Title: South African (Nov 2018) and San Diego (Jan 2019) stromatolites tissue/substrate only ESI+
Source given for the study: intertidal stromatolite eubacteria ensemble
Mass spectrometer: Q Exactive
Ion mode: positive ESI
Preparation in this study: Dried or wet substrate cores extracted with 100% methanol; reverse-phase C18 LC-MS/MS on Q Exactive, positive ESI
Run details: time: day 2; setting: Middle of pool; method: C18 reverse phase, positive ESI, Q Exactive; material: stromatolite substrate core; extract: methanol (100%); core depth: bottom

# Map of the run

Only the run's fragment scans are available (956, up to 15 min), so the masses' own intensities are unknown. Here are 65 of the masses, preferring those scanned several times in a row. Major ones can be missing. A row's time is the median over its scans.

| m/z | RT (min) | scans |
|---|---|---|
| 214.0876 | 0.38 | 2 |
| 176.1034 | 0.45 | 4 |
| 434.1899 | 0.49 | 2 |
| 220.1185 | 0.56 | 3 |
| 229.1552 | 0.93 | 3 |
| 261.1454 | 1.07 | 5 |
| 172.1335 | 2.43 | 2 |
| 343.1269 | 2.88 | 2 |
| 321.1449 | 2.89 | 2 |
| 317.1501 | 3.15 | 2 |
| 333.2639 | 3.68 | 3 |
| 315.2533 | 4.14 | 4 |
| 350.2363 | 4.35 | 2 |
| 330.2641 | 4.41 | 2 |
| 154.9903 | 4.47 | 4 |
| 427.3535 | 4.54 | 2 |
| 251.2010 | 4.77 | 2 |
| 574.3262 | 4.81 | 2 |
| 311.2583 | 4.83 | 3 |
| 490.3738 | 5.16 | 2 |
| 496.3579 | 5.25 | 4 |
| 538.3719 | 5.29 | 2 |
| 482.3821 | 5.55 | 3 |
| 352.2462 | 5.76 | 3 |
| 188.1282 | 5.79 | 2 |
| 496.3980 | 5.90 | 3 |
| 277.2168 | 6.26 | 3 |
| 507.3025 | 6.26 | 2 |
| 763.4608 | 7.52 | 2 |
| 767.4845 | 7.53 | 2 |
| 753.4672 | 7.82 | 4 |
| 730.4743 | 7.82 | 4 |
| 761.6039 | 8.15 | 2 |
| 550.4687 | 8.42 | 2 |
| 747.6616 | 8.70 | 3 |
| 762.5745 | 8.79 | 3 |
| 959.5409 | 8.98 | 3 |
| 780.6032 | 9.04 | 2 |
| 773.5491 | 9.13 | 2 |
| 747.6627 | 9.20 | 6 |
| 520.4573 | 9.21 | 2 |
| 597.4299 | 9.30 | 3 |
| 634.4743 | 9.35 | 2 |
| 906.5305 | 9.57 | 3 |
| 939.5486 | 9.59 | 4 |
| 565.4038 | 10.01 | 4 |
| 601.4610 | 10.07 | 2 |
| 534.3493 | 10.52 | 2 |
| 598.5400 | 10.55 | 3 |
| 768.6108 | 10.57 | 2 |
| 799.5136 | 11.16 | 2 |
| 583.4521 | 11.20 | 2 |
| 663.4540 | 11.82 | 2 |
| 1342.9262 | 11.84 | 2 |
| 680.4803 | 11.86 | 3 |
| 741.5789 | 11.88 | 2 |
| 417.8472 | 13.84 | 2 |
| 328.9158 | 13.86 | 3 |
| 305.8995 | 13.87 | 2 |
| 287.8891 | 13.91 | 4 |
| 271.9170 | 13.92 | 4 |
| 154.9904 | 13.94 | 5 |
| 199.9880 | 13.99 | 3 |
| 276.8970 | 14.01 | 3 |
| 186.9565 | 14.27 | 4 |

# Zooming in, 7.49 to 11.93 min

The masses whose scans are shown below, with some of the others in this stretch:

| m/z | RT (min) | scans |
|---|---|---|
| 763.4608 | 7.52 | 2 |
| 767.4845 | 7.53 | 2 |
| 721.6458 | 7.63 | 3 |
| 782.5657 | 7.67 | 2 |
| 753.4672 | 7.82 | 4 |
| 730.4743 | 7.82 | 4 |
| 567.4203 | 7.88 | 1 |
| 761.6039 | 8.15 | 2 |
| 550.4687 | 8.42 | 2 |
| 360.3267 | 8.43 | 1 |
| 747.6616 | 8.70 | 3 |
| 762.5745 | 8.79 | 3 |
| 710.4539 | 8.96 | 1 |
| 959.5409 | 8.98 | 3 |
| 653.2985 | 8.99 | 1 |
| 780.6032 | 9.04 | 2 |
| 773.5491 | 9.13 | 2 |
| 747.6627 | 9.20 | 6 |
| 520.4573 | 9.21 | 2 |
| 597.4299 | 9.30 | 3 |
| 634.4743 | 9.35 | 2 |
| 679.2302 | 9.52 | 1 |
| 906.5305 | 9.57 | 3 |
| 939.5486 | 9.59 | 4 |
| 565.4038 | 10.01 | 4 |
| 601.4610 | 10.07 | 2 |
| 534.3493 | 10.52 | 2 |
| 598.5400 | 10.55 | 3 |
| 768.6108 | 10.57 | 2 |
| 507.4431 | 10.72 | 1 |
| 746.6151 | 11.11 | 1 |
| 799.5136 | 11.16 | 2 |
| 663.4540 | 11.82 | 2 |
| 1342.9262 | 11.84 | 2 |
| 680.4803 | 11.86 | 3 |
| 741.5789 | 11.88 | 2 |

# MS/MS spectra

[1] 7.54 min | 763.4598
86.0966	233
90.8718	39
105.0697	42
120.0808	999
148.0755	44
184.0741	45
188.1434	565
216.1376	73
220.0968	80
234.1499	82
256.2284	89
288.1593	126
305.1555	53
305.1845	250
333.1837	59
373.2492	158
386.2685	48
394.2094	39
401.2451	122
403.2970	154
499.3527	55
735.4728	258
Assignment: By mass alone: 120.0808 C8H10N+, 86.0966 C5H12N+. Possible markers: 120.0808 (phenylalanine immonium).

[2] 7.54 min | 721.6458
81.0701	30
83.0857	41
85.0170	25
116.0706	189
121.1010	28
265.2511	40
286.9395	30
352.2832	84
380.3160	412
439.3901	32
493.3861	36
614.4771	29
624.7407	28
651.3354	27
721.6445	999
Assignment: By mass alone: 121.1010 C9H13+, 116.0706 C5H10NO2+, 83.0857 C6H11+, 81.0701 C6H9+.

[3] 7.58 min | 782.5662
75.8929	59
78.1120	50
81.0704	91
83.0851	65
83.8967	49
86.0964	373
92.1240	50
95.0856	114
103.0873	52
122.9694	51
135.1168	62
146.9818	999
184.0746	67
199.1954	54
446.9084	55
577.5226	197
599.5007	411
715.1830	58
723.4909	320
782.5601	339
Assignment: Neutral losses: C3H9N to 723.4909. Assigned ions: 599.5007 C37H68NaO4+, 146.9818 C2H5NaO4P+, 95.0856 C7H11+, 86.0964 C5H12N+. Likely the lipid PC 34:1 (C42H82NO8P, [M+Na]+).

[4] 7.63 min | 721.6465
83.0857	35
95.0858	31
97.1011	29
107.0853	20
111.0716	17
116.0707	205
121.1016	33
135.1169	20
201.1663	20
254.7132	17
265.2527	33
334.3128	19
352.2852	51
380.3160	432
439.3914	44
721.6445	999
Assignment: Tentative formulas, best first: C44H85N2O5+, score 0.68. Assuming C44H85N2O5+: assigned product ions: 380.3160 C23H42NO3+, 352.2852 C21H38NO3+, 265.2527 C18H33O+, 121.1016 C9H13+, 116.0707 C5H10NO2+, 83.0857 C6H11+.

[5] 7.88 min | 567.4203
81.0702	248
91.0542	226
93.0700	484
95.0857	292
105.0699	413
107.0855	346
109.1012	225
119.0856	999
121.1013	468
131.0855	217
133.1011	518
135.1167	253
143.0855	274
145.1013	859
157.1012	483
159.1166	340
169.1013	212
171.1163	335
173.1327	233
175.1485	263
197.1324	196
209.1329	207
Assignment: Fragments: 157.1012 C12H13+, 145.1013 C11H13+, 133.1011 C10H13+, 121.1013 C9H13+, 119.0856 C9H11+, 93.0700 C7H9+. The ion is C40H55O2+. Class: Prenol lipids.

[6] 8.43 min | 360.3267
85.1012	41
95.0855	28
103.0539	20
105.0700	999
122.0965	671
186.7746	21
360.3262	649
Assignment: Fragment formulas: 122.0965 C8H12N+, 105.0700 C8H9+. Likely formula C24H41NO ([M+H]+, ion C24H42NO+). Class: Fatty Acyls.

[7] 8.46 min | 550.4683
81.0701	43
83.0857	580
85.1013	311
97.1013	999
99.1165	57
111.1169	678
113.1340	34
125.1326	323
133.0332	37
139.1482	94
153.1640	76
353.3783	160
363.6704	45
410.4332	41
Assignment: Assigned product ions: 353.3783 C24H49O+, 125.1326 C9H17+, 111.1169 C8H15+, 97.1013 C7H13+, 85.1013 C6H13+, 83.0857 C6H11+. Best ion formula, uncertain: C30H64NO7+.

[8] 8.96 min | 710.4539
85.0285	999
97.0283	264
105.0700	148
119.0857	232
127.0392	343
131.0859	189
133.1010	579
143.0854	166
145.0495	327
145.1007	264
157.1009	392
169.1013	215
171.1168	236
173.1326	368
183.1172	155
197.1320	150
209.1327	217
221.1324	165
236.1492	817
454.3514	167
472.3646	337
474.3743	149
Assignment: By mass alone: 173.1326 C13H17+, 157.1009 C12H13+, 133.1010 C10H13+, 127.0392 C6H7O3+, 85.0285 C4H5O2+. Tentative formulas, best first: C44H60N3O5+, score 0.15.

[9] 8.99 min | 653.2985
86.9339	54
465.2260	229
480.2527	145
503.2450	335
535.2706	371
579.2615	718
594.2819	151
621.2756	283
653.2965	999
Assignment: Likely formula C37H40N4O7 ([M+H]+, ion C37H41N4O7+).
Chance of each structure for C37H40N4O7 [M+H]+:
0.12 CCC1=C(C)C2=NC1=CC1=NC3=C(C4=NC(=CC5=NC(=C2)C(CC)=C5C)C(C)C4CCC(=O)OC)C(OC)(C(=O)OC)OC(=O)C3=C1C (in silico)
0.04 C=Cc1c2[nH]c(c1C)C=C1N=C(C(=C(O)C(=O)OC)C3=NC(=CC4=NC(=C2)C(C)=C4CC)C(C)=C3C(=O)OC)C(CCC(=O)OC)C1C
0.84 none of these

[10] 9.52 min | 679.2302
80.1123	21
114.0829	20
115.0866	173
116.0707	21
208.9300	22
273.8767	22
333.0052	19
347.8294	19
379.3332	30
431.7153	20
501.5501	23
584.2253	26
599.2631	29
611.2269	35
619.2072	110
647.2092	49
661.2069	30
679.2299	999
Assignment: Neutral losses: HPO3 to 599.2631. By mass alone: 116.0707 C5H10NO2+, 115.0866 C5H11N2O+.

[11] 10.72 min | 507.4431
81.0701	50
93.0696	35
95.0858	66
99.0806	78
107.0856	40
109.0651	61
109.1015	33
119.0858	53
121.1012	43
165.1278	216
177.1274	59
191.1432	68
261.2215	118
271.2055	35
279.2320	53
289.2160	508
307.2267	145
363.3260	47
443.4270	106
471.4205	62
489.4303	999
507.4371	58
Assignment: Neutral losses: CH2O2 + H2O to 443.4270. By mass alone: 165.1278 C11H17O+, 119.0858 C9H11+, 109.0651 C7H9O+, 99.0806 C6H11O+, 95.0858 C7H11+.

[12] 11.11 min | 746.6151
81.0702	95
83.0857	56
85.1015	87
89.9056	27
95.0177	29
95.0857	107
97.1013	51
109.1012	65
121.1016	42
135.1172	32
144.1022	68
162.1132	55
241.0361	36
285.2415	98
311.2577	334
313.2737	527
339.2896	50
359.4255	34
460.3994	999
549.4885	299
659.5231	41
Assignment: By mass alone: 144.1022 C7H14NO2+, 109.1012 C8H13+, 95.0857 C7H11+, 85.1015 C6H13+, 81.0702 C6H9+.

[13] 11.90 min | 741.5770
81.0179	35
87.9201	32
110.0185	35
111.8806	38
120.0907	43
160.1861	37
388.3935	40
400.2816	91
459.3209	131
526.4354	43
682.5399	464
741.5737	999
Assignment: Tentative formulas, best first: C45H77N2O6+, score 0.08.

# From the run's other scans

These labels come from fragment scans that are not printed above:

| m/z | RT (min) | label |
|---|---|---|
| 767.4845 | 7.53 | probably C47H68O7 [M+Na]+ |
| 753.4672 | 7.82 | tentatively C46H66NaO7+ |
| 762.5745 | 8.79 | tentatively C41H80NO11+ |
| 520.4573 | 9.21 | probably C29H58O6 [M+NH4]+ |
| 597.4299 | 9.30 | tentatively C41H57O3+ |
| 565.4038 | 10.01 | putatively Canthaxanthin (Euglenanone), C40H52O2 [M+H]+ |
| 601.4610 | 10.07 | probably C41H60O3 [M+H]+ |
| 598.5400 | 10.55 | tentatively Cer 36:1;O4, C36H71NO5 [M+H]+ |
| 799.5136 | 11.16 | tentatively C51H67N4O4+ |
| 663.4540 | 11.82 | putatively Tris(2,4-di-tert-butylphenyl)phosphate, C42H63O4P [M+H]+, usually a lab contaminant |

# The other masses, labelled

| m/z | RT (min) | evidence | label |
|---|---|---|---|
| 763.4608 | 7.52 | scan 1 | unassigned |
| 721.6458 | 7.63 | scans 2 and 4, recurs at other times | unassigned (perhaps background, or a peak's tail) |
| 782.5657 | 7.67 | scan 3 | likely PC 34:1, C42H82NO8P [M+Na]+ |
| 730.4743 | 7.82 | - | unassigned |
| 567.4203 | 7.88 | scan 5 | C40H55O2+ |
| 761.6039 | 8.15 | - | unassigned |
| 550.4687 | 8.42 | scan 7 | tentatively C30H64NO7+ |
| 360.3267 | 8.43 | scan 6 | probably C24H41NO [M+H]+ |
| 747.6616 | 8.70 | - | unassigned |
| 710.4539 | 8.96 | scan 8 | unassigned |
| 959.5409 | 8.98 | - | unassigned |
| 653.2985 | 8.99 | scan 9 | probably C37H40N4O7 [M+H]+ |
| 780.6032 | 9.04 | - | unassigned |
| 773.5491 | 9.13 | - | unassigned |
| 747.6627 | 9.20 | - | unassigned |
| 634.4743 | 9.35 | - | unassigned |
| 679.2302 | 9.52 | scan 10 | unassigned |
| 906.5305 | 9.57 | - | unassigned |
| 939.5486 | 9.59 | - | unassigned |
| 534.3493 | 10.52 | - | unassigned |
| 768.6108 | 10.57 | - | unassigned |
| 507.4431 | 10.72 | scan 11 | unassigned |
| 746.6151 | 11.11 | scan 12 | unassigned |
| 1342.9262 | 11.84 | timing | probably [2M+NH4]+ of the molecule that gives 663.4540 (putatively Tris(2,4-di-tert-butylphenyl)phosphate), usually a lab contaminant |
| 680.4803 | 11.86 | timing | probably [M+NH4]+ of the molecule that gives 663.4540 (putatively Tris(2,4-di-tert-butylphenyl)phosphate), usually a lab contaminant |
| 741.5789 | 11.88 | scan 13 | unassigned |

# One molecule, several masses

- At 11.82 min, 3 masses probably come from one molecule, putatively Tris(2,4-di-tert-butylphenyl)phosphate (C42H63O4P), usually a lab contaminant: 663.4540 [M+H]+, 680.4803 [M+NH4]+ and 1342.9262 [2M+NH4]+.